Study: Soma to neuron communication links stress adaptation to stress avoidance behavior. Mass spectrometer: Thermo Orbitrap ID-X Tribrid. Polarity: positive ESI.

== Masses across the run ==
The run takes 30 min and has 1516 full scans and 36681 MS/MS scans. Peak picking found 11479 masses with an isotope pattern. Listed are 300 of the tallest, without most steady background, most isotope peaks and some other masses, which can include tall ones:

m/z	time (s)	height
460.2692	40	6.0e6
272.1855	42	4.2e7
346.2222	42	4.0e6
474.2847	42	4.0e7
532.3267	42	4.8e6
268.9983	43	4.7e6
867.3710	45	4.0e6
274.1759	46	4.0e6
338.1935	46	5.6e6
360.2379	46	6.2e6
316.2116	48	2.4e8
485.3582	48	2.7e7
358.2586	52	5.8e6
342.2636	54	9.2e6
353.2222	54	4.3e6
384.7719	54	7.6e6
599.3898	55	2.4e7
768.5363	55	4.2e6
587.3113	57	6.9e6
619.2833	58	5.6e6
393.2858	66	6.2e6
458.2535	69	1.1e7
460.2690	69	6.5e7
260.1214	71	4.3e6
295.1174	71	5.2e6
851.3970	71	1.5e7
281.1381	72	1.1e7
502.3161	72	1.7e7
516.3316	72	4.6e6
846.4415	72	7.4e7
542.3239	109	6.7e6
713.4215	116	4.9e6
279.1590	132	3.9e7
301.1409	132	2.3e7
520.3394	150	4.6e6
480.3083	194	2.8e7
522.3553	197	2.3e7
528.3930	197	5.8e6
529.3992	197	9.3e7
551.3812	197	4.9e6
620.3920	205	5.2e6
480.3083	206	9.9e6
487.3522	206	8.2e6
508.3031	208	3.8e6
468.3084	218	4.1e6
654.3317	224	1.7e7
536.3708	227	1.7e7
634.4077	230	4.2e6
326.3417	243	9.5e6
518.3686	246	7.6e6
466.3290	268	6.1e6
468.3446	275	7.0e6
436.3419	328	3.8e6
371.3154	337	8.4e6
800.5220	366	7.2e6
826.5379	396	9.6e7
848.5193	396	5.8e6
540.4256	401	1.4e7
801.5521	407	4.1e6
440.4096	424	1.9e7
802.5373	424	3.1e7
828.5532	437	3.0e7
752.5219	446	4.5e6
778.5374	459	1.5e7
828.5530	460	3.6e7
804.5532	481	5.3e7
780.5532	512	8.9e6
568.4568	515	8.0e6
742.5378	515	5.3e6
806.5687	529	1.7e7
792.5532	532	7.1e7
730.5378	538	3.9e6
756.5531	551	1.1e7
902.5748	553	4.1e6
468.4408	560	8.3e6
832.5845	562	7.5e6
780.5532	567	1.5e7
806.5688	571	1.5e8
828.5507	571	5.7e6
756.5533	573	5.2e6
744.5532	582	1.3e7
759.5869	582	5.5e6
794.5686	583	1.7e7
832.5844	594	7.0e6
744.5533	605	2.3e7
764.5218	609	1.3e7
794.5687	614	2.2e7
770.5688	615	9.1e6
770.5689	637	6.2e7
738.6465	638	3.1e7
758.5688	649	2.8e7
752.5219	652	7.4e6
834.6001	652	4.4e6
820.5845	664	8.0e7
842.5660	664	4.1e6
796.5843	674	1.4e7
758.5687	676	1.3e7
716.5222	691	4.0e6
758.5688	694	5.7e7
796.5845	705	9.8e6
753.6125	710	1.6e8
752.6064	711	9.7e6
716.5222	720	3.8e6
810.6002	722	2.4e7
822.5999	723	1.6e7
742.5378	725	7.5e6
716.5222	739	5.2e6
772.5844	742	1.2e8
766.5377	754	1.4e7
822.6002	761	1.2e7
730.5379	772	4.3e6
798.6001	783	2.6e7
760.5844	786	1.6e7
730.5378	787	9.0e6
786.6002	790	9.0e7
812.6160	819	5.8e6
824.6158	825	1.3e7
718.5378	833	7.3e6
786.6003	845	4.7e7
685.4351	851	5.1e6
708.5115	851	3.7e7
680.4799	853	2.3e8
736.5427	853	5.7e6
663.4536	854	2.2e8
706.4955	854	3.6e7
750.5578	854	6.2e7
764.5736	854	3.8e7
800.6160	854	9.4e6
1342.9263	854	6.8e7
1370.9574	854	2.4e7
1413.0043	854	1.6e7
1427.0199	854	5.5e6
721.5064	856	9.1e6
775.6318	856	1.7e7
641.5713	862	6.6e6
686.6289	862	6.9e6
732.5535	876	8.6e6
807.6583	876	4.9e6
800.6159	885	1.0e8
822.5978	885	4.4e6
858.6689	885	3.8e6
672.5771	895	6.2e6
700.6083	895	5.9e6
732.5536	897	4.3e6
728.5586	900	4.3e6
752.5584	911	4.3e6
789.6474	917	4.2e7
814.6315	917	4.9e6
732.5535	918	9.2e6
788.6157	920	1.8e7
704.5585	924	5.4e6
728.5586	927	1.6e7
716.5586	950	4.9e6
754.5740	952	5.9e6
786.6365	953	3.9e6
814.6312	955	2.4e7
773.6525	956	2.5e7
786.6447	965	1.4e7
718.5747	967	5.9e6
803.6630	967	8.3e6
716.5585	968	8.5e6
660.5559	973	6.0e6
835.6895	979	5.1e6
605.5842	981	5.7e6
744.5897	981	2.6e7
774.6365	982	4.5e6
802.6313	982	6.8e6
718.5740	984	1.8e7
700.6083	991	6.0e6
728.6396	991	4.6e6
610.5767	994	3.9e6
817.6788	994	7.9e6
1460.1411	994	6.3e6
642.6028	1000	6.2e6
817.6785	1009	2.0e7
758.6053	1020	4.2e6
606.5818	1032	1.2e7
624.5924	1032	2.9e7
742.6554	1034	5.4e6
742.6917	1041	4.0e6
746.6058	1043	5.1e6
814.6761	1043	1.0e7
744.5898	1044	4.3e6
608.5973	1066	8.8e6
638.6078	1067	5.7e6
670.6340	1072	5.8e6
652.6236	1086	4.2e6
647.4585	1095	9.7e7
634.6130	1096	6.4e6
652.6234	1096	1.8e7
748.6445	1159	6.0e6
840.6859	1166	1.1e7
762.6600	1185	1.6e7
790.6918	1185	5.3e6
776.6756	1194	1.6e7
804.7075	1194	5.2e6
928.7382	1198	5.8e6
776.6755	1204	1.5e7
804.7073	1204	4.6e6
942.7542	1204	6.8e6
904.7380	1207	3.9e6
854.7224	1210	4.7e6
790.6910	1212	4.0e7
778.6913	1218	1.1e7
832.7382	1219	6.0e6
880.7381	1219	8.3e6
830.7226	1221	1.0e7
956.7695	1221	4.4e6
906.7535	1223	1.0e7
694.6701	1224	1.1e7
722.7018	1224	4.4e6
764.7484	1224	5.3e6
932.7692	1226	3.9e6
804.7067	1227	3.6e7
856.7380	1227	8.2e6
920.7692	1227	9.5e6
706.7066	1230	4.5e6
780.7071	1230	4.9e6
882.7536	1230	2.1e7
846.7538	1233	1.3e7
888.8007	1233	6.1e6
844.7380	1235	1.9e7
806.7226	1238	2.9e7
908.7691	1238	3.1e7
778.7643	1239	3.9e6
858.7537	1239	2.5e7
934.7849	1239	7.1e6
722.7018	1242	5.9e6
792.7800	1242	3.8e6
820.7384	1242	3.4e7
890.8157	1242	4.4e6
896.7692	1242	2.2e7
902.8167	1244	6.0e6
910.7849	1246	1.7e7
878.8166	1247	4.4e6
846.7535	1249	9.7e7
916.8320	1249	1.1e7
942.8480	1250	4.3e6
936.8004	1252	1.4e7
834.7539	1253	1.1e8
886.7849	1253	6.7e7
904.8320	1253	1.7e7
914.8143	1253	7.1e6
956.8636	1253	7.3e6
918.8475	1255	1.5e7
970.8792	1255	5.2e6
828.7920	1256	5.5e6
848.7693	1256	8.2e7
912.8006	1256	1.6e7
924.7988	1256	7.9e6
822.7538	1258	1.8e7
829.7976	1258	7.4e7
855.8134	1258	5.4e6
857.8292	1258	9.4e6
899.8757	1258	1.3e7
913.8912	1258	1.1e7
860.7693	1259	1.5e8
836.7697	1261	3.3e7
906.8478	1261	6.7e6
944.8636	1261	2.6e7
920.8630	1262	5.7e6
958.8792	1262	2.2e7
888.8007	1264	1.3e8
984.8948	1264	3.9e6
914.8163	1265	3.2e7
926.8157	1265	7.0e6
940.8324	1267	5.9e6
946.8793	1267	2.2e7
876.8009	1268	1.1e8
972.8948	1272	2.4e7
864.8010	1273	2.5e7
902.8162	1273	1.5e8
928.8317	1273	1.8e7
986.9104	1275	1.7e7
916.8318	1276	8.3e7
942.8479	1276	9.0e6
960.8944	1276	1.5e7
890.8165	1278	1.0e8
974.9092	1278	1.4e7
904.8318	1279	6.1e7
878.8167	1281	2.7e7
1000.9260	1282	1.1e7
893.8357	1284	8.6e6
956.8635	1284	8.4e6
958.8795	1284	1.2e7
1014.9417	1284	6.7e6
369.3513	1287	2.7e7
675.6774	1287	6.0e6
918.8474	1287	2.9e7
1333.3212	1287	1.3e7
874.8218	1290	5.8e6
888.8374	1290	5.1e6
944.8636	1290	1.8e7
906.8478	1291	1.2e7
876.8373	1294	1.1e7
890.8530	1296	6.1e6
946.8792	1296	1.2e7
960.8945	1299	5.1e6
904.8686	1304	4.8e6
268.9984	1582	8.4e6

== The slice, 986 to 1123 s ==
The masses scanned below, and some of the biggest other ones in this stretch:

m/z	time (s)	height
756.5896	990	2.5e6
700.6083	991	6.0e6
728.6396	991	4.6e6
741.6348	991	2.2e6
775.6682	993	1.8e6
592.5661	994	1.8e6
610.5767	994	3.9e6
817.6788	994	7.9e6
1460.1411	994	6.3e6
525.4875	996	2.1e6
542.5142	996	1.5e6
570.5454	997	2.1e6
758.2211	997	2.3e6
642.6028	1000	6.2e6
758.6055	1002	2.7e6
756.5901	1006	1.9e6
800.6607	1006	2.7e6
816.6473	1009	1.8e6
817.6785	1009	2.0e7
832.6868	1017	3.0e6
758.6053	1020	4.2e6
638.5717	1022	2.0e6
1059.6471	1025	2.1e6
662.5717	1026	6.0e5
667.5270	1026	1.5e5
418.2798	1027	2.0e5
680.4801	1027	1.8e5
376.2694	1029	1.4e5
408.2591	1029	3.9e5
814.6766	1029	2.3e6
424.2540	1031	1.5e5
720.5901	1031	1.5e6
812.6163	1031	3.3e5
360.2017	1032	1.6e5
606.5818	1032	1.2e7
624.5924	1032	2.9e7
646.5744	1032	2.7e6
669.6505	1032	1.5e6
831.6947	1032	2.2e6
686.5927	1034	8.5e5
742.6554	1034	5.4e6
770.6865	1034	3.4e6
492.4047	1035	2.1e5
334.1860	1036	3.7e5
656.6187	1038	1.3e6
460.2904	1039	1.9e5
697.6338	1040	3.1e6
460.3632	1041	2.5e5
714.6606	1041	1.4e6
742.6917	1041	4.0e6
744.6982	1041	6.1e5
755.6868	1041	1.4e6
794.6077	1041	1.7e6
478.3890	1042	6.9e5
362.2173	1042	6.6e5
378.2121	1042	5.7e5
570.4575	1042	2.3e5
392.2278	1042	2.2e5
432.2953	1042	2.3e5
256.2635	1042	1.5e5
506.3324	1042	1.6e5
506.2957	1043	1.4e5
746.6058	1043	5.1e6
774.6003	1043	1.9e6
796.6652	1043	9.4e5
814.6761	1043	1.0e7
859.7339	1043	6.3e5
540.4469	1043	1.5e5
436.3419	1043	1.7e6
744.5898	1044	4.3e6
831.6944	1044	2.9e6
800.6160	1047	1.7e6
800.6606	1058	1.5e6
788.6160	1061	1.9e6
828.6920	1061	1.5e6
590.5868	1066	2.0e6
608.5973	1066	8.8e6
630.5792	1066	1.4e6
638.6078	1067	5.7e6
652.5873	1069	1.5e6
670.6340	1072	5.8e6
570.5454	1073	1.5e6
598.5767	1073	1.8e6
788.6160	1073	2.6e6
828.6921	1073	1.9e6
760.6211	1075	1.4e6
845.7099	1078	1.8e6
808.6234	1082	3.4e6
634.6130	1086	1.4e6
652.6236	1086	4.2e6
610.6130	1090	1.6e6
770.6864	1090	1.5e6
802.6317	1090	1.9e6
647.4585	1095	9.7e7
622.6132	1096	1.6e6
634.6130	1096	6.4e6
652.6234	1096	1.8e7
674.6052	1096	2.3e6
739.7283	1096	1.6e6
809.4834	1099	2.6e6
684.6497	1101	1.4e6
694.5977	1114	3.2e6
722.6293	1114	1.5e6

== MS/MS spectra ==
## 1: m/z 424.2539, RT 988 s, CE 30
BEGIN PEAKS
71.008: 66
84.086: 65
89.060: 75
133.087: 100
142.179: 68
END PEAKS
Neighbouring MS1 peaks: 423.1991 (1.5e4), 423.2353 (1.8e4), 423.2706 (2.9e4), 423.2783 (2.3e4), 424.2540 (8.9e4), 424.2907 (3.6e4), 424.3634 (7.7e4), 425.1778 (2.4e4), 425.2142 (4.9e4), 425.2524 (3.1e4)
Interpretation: Ion formula probably C19H38NO9+. This ion alone may not settle the call. Some main peaks are unassigned, so the spectrum may be mixed. The spectrum may be mixed.

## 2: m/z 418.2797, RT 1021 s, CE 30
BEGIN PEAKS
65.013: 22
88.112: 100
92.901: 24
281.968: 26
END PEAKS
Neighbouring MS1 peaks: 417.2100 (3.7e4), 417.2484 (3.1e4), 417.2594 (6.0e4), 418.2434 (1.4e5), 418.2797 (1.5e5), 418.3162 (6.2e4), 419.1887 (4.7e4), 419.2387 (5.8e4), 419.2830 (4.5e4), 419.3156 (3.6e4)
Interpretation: Ion formula probably C21H40NO7+. This ion alone may not settle the call. Confidence 0.51. The spectrum may be mixed.

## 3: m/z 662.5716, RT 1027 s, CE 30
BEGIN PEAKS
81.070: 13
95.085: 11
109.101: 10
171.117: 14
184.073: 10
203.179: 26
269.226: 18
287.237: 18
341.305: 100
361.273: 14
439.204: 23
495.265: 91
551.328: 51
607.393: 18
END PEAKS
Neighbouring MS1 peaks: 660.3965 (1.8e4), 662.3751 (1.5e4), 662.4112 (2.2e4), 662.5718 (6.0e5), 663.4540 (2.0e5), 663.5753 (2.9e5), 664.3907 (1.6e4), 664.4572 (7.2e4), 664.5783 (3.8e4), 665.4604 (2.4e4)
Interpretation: Fragment formulas: 341.305 C21H41O3+, 287.237 C20H31O+, 269.226 C20H29+, 203.179 C15H23+. Ion formula probably C41H76NO5+.

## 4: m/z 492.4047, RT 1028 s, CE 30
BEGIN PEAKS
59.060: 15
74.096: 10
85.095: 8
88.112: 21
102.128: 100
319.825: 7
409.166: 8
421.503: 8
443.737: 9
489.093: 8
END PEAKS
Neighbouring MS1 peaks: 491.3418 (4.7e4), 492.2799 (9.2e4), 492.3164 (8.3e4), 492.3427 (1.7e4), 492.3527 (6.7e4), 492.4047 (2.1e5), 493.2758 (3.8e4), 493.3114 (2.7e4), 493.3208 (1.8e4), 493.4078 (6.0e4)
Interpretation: Ion formula probably C30H54NO4+. This scan alone may not settle the call. Confidence 0.71. The spectrum may be mixed.

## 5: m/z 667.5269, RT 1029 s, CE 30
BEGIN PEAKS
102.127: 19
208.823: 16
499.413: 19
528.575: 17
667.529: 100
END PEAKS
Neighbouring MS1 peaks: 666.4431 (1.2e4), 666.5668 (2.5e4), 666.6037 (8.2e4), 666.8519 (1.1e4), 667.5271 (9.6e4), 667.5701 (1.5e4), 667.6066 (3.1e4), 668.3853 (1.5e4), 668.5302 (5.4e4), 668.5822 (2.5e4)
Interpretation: The ion is C41H72NaO5+. This ion alone may not settle the call.

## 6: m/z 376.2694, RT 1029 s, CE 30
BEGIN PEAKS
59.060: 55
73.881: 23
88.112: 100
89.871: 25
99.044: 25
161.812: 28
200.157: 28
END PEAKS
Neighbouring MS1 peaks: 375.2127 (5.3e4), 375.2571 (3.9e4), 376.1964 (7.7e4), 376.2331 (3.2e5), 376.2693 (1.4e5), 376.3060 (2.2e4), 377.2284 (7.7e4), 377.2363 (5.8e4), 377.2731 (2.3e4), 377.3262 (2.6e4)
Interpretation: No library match. No formula scored well. Low-mass fragments fit 99.044 C5H7O2+, 88.112 C5H14N+, 59.060 C2H7N2+. The spectrum may be mixed.

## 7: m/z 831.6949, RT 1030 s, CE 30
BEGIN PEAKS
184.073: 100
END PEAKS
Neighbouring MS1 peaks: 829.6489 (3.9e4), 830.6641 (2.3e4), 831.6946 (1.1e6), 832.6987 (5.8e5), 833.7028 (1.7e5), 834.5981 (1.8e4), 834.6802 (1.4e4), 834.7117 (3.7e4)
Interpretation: Likely formula C47H95N2O7P ([M+H]+, ion C47H96N2O7P+). Confidence 0.83.

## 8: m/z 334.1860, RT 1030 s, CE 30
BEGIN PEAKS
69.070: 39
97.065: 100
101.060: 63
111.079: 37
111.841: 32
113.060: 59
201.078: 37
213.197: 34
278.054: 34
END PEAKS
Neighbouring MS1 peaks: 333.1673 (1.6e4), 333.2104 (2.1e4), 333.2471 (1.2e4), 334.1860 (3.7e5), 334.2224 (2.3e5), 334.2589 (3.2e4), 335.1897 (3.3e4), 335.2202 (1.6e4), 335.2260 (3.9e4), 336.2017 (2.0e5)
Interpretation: Ion formula probably C15H28NO7+. This scan alone may not settle the call. Confidence 0.88.

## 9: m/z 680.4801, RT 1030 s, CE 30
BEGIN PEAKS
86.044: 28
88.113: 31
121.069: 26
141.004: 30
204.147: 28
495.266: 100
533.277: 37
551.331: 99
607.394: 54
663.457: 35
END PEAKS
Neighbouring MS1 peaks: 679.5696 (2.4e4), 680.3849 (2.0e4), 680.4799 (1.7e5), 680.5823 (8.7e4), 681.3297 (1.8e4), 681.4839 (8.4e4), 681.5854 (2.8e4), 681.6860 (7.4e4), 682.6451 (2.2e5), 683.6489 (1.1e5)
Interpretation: Ion formula probably C42H67NO4P+. This scan alone may not settle the call.

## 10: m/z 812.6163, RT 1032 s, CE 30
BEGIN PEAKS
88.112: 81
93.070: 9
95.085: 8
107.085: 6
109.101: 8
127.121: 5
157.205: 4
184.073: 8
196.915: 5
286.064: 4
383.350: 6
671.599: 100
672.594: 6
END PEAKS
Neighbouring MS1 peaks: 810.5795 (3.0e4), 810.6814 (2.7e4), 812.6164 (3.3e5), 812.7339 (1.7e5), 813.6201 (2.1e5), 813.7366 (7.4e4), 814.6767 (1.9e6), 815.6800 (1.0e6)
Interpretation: The ion is C46H87NO8P+.

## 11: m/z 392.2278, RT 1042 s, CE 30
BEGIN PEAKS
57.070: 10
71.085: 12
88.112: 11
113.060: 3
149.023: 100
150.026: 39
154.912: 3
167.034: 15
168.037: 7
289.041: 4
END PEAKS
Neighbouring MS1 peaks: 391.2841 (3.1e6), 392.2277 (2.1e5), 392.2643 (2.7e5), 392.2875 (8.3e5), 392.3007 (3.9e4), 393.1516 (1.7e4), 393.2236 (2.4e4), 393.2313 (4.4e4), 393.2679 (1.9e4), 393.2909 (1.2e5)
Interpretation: Ion formula probably C18H34NO8+. This ion alone may not settle the call. Confidence 0.76. The spectrum may be mixed.

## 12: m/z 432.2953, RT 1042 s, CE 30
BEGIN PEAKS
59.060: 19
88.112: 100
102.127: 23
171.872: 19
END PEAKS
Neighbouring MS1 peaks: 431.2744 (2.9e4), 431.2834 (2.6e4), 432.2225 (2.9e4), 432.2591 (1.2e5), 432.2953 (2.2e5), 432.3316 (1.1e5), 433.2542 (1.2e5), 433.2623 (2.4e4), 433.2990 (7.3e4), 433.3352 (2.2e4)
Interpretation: Ion formula probably C22H42NO7+. This scan alone may not settle the call. Confidence 0.71. The spectrum may be mixed.

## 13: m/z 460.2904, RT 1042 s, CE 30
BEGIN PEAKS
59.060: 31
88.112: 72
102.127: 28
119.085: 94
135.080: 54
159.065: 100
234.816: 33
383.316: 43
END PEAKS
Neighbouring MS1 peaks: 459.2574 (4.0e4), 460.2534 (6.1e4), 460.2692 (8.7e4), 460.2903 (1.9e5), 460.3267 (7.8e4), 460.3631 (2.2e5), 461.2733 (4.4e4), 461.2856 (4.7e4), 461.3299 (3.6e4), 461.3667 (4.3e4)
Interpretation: Ion formula probably C23H42NO8+. The call may need more than this one scan. Confidence 0.69. The spectrum may be mixed.

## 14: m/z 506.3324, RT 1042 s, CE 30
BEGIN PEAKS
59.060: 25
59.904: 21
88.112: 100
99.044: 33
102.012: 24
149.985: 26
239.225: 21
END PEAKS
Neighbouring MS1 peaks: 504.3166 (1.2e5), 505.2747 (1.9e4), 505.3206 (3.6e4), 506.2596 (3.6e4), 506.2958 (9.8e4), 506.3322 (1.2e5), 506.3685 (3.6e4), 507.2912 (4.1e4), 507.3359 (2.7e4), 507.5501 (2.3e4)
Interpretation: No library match. No formula scored well. Low-mass fragments fit 99.044 C5H7O2+, 88.112 C5H14N+, 59.060 C2H7N2+. The spectrum may be mixed.

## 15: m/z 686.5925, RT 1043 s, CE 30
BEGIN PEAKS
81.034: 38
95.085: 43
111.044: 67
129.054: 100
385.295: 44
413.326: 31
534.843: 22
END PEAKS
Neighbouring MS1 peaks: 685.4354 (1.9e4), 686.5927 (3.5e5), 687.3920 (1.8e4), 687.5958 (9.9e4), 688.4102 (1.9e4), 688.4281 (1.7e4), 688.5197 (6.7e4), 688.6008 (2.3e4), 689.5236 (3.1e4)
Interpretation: The ion is C40H80NO7+. Confidence 0.99.

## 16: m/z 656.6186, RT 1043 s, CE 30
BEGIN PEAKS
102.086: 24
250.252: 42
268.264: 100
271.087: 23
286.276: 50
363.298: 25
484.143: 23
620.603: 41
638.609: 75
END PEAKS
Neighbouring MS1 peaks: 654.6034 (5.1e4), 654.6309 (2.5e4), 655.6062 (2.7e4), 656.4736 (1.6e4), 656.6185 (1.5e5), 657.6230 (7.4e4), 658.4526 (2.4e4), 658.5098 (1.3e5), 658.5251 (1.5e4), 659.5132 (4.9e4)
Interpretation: [M+H]+ of Cer 40:0;O4, C40H81NO5. Confidence 0.93.

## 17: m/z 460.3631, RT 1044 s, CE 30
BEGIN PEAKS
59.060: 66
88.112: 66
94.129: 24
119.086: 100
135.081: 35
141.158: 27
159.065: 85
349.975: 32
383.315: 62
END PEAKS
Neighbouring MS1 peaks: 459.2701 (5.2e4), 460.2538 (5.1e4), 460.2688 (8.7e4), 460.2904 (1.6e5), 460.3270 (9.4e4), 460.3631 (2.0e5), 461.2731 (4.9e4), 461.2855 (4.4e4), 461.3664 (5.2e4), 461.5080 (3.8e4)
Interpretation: The ion is C25H50NO6+. Confidence 0.97.

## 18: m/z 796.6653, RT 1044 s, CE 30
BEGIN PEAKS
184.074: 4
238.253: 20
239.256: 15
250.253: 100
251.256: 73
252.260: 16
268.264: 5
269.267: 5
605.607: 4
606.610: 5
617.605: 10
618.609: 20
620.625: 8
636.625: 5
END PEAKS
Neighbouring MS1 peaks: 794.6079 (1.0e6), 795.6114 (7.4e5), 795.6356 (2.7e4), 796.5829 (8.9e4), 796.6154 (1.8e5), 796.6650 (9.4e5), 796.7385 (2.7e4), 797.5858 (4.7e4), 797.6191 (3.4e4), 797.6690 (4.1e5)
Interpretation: Likely formula C47H89NO8 ([M+H]+, ion C47H90NO8+). Confidence 0.99.

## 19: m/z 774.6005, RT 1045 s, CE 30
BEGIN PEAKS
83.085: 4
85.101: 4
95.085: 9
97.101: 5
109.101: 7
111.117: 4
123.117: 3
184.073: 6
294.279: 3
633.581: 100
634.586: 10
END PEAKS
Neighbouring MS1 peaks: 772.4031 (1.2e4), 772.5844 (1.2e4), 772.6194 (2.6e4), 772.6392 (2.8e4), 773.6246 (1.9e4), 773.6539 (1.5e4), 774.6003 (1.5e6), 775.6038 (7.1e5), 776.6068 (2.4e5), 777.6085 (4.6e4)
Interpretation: Fragments: 633.581 C41H77O4+, 184.073 C5H15NO4P+, 109.101 C8H13+, 97.101 C7H13+, 95.085 C7H11+. The ion is C43H85NO8P+. Confidence 1.00. Class: Glycerophospholipids.

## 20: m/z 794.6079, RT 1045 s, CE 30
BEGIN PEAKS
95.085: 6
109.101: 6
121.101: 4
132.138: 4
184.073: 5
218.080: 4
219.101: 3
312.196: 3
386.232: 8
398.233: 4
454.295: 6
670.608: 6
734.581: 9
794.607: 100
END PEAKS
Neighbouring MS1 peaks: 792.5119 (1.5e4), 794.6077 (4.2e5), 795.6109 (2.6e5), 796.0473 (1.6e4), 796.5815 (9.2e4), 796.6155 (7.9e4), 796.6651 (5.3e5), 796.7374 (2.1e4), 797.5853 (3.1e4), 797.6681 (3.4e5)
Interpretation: Level 3: PC O-38:5 | C46H84NO7P | [M+H]+.

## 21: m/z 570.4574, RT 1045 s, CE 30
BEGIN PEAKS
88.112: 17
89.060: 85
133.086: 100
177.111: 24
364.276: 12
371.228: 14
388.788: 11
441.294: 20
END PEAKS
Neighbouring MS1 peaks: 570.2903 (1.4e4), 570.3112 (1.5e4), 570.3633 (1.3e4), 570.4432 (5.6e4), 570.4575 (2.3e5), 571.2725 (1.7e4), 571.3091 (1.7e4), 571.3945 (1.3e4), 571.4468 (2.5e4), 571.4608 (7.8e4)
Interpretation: Fragments: 371.228 C16H35O9+, 177.111 C8H17O4+, 133.086 C6H13O3+, 89.060 C4H9O2+. Likely formula C29H60O9 ([M+NH4]+, ion C29H64NO9+). Confidence 0.93. Class: Organooxygen compounds.
Possible structures for C29H60O9 [M+NH4]+ (probability): 0.26 CCCCCCCCCCCC(C)OCCOCCOCCOCCOCCOCCOCCOCCO; 0.14 CCCCCCCCCCCCCOCCOCCOCCOCCOCCOCCOCCOCCO; 0.04 CCCCCCCCCCC(CC)OCCOCCOCCOCCOCCOCCOCCOCCO (in silico); 0.03 CCCCCCC(CCCCCC)OCCOCCOCCOCCOCCOCCOCCOCCO (in silico); 0.53 not listed

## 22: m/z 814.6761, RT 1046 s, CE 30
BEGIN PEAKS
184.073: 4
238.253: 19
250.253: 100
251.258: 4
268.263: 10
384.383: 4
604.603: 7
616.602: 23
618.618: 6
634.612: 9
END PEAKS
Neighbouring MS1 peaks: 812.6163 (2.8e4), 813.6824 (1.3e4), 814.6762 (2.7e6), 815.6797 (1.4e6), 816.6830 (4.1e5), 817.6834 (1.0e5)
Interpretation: [M+H]+ of HexCer 41:1;O3, C47H91NO9. Confidence 0.97.

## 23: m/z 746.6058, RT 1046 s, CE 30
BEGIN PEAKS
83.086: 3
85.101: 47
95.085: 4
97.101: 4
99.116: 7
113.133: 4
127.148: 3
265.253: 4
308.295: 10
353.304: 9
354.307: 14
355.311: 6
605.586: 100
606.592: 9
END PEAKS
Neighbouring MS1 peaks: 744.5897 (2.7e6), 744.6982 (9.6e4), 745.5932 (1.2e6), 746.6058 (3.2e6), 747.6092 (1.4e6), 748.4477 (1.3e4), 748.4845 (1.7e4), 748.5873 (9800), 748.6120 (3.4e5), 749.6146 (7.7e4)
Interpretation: The ion is C42H85NO7P+. Confidence 1.00. Class: Glycerophospholipids.

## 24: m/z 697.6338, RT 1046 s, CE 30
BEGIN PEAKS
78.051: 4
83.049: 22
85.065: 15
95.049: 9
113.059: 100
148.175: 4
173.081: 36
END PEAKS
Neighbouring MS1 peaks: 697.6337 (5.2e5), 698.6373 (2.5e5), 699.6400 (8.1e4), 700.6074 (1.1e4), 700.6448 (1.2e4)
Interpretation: Peaks explained: 173.081 C8H13O4+, 113.059 C6H9O2+, 83.049 C5H7O+. Formula C43H84O6 ([M+H]+), rings plus double bonds: 2. No structure assigned.

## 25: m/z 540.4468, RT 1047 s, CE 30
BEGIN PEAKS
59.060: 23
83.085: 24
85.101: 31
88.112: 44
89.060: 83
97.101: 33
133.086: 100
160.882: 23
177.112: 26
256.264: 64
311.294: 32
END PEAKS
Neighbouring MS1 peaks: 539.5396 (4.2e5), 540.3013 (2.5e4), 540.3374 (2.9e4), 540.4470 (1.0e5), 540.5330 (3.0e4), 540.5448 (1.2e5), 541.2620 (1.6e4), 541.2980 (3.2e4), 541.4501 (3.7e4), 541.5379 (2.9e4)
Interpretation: The ion is C28H62NO8+. Confidence 0.97. Class: Organooxygen compounds.

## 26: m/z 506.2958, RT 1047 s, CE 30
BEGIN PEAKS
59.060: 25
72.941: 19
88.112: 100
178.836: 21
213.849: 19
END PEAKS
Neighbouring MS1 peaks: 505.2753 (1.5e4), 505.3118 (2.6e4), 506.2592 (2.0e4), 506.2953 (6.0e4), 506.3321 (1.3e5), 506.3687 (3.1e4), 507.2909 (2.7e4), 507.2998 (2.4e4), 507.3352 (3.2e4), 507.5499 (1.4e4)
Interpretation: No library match. No formula scored well. Low-mass fragments fit 88.112 C5H14N+, 59.060 C2H7N2+. The spectrum may be mixed.

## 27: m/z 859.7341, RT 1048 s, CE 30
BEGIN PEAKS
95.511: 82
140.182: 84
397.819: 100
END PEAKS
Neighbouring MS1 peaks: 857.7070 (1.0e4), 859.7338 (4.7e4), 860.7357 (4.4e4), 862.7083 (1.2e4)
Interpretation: Ion formula probably C49H99N2O9+. This scan alone may not settle the call. Some main peaks are unassigned, so the spectrum may be mixed.

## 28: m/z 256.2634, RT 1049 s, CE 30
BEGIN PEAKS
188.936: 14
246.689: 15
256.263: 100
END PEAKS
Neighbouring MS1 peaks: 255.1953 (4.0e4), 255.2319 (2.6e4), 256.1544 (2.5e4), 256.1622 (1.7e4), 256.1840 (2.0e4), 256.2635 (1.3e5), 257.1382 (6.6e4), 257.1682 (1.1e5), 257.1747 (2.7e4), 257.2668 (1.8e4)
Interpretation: Ion formula probably C16H34NO+. May be an in-source fragment.

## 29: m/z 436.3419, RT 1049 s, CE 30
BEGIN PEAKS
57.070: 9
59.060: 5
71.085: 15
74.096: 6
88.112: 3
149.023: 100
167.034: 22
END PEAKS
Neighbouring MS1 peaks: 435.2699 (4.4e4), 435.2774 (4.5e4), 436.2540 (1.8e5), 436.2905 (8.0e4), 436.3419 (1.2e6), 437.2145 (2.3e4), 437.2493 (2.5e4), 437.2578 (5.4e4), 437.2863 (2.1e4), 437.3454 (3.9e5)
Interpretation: Likely formula C26H42O4 ([M+NH4]+, ion C26H46NO4+). Confidence 0.97. Class: Benzene and substituted derivatives.

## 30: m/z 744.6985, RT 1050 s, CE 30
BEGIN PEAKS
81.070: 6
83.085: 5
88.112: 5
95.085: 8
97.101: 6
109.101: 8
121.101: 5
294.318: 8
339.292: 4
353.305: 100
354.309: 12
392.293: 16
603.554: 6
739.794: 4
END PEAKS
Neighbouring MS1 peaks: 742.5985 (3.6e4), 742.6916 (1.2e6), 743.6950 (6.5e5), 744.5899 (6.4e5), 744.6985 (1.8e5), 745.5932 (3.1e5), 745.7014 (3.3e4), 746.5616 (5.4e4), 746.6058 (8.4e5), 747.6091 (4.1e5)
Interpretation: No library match. Ranked ion formulas (unconfirmed): C45H95NO4P+, score 0.28. Low-mass fragments fit 121.101 C9H13+, 109.101 C8H13+, 97.101 C7H13+, 95.085 C7H11+, 81.070 C6H9+. The spectrum may be mixed.

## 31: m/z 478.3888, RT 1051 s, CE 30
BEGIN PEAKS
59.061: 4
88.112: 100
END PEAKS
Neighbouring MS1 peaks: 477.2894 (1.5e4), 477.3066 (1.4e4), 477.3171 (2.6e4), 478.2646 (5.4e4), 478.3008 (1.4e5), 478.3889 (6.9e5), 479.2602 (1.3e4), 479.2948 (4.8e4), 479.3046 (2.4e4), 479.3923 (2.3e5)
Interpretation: The ion is C29H52NO4+. Confidence 0.97.

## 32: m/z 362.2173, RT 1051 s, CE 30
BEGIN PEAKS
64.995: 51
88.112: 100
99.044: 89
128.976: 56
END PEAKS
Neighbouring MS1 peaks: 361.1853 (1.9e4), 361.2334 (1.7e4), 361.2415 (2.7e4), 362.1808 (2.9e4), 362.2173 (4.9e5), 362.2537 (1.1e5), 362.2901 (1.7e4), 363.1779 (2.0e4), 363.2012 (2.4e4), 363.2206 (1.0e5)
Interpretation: Ion formula probably C17H32NO7+. This scan alone may not settle the call. Confidence 0.83.

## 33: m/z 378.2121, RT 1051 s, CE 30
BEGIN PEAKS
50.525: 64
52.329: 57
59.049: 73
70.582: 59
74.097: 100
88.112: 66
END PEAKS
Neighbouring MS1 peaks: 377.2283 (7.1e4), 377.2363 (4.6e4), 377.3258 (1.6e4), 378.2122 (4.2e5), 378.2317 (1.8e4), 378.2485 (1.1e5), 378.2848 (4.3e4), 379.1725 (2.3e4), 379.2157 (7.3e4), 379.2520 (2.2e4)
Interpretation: Ion formula probably C17H32NO8+. This scan alone may not settle the call. Confidence 0.84.

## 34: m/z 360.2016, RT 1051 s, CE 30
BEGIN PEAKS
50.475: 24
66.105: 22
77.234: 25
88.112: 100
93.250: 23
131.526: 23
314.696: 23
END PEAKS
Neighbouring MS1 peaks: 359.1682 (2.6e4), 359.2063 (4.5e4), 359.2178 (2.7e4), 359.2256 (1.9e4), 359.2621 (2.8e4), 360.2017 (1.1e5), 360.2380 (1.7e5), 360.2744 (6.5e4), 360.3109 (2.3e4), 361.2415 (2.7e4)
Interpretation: Ion formula probably C17H30NO7+. This ion alone may not settle the call. Some main peaks are unassigned, so the spectrum may be mixed. The spectrum may be mixed.

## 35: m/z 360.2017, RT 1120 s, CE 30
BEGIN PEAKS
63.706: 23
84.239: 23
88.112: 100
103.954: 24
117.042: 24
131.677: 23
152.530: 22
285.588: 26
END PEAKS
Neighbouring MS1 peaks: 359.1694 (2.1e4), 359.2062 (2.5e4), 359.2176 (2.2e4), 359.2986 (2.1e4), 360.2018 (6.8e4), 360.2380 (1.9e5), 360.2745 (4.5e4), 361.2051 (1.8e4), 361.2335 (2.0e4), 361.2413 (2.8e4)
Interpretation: Ion formula probably C17H30NO7+. This ion alone may not settle the call. Some main peaks are unassigned, so the spectrum may be mixed. The spectrum may be mixed.

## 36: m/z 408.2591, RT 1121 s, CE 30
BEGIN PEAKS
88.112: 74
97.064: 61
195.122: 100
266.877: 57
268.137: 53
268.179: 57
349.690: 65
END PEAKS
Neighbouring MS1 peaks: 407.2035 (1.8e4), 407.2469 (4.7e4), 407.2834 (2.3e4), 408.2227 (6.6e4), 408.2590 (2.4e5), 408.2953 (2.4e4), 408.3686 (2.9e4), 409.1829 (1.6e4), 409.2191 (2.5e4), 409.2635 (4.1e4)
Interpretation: Ion formula probably C19H38NO8+. This scan alone may not settle the call. Confidence 0.87.

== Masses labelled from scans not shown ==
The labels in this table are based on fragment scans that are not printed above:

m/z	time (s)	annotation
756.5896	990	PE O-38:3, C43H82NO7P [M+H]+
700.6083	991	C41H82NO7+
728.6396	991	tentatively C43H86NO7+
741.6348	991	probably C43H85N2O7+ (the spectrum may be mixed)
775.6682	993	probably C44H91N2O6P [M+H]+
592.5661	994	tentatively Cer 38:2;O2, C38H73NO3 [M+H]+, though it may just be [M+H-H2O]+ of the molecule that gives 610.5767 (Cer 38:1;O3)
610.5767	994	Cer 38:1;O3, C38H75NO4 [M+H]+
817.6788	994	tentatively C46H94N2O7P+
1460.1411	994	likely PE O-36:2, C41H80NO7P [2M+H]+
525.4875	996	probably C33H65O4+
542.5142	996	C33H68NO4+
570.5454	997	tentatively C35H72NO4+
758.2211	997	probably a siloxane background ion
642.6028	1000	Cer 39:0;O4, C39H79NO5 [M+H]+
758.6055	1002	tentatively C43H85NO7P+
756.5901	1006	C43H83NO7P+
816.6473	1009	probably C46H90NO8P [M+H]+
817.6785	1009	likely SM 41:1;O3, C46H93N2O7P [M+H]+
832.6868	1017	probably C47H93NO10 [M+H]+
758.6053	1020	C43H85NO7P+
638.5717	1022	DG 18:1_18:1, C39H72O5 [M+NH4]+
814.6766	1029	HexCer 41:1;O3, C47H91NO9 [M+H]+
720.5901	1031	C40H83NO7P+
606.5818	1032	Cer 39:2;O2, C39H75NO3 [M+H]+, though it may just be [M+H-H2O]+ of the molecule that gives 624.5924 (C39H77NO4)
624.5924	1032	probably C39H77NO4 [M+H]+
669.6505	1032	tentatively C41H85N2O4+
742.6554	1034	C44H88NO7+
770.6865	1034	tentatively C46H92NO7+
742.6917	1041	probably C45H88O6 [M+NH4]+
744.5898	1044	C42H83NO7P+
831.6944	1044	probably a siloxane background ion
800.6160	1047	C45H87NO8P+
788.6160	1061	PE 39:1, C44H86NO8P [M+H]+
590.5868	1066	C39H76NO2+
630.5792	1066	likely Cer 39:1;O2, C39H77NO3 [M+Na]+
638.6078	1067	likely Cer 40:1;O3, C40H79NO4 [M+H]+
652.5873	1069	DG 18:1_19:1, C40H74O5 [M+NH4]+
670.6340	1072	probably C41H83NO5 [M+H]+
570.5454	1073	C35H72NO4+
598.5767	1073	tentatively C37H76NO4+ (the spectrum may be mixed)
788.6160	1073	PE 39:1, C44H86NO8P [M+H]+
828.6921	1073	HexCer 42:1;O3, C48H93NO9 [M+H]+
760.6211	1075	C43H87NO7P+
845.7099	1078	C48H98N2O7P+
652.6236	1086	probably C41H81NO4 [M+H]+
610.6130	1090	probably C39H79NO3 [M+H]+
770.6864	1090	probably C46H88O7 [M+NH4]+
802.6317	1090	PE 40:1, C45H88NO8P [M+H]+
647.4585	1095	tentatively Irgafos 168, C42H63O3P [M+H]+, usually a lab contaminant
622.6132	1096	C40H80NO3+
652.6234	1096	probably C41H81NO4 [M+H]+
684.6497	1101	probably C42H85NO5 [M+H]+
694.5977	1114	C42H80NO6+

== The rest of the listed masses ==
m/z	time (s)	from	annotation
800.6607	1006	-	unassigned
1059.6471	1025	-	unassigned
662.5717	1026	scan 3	tentatively C41H76NO5+
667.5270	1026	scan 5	probably C41H72NaO5+
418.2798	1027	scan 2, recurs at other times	tentatively C21H40NO7+ (the spectrum may be mixed) (perhaps background, or a peak's tail)
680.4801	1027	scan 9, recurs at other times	tentatively C42H67NO4P+ (perhaps background, or a peak's tail)
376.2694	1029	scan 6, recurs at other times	unassigned (perhaps background, or a peak's tail)
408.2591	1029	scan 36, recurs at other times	tentatively C19H38NO8+ (perhaps background, or a peak's tail)
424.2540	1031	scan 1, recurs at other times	tentatively C19H38NO9+ (the spectrum may be mixed) (perhaps background, or a peak's tail)
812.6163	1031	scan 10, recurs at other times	probably C46H87NO8P+ (perhaps background, or a peak's tail)
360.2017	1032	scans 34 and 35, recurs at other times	tentatively C17H30NO7+ (the spectrum may be mixed) (perhaps background, or a peak's tail)
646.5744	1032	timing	probably [M+Na]+ of the molecule that gives 624.5924 (C39H77NO4)
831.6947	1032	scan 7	probably C47H95N2O7P [M+H]+
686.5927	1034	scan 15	C40H80NO7+
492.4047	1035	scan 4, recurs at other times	tentatively C30H54NO4+ (the spectrum may be mixed) (perhaps background, or a peak's tail)
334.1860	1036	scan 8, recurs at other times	tentatively C15H28NO7+ (perhaps background, or a peak's tail)
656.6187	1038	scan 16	Cer 40:0;O4, C40H81NO5 [M+H]+
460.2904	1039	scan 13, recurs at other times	tentatively C23H42NO8+ (the spectrum may be mixed) (perhaps background, or a peak's tail)
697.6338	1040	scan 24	probably C43H84O6 [M+H]+
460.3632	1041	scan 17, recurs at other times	C25H50NO6+ (perhaps background, or a peak's tail)
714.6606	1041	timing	probably [M+NH4]+ of the molecule that gives 697.6338 (C43H84O6)
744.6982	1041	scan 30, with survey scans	probably an isotope peak of 742.6917
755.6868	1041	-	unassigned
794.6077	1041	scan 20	PC O-38:5, C46H84NO7P [M+H]+
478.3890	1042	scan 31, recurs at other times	C29H52NO4+ (perhaps background, or a peak's tail)
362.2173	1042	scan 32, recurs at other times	tentatively C17H32NO7+ (perhaps background, or a peak's tail)
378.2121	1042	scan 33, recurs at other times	tentatively C17H32NO8+ (perhaps background, or a peak's tail)
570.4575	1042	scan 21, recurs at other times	probably C29H60O9 [M+NH4]+ (perhaps background, or a peak's tail)
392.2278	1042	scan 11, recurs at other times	tentatively C18H34NO8+ (the spectrum may be mixed) (perhaps background, or a peak's tail)
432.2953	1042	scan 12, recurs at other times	tentatively C22H42NO7+ (the spectrum may be mixed) (perhaps background, or a peak's tail)
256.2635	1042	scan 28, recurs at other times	tentatively C16H34NO+ (perhaps background, or a peak's tail)
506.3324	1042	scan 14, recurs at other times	unassigned (perhaps background, or a peak's tail)
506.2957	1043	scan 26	unassigned
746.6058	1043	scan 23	C42H85NO7P+
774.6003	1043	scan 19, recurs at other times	C43H85NO8P+ (perhaps background, or a peak's tail)
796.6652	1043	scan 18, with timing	probably [M+H-H2O]+ of the molecule that gives 814.6761 (HexCer 41:1;O3)
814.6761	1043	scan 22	HexCer 41:1;O3, C47H91NO9 [M+H]+
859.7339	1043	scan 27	tentatively C49H99N2O9+ (the spectrum may be mixed)
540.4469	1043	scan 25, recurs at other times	C28H62NO8+ (perhaps background, or a peak's tail)
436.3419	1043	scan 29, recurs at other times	probably C26H42O4 [M+NH4]+ (perhaps background, or a peak's tail)
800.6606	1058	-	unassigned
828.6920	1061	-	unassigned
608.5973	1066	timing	probably [M+H]+ of the molecule that gives 630.5792 (likely Cer 39:1;O2)
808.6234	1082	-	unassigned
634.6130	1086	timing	probably [M+H-H2O]+ of the molecule that gives 652.6236 (C41H81NO4)
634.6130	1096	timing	probably [M+H-H2O]+ of the molecule that gives 652.6234 (C41H81NO4)
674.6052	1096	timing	probably [M+Na]+ of the molecule that gives 652.6234 (C41H81NO4)
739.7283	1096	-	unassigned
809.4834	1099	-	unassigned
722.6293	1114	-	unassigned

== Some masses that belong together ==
- At 1032 s, 2 masses probably come from one molecule, C39H77NO4: 624.5924 [M+H]+ and 646.5744 [M+Na]+.
- At 1040 s, 2 masses probably come from one molecule, C43H84O6: 697.6338 [M+H]+ and 714.6606 [M+NH4]+.
- At 1043 s, 2 masses probably come from one molecule, HexCer 41:1;O3 (C47H91NO9): 814.6761 [M+H]+ and 796.6652 [M+H-H2O]+.
- At 1066 s, 2 masses probably come from one molecule, likely Cer 39:1;O2 (C39H77NO3): 630.5792 [M+Na]+ and 608.5973 [M+H]+.
- At 1086 s, 2 masses probably come from one molecule, C41H81NO4: 652.6236 [M+H]+ and 634.6130 [M+H-H2O]+.
- At 1096 s, 3 masses probably come from one molecule, C41H81NO4: 652.6234 [M+H]+, 674.6052 [M+Na]+ and 634.6130 [M+H-H2O]+.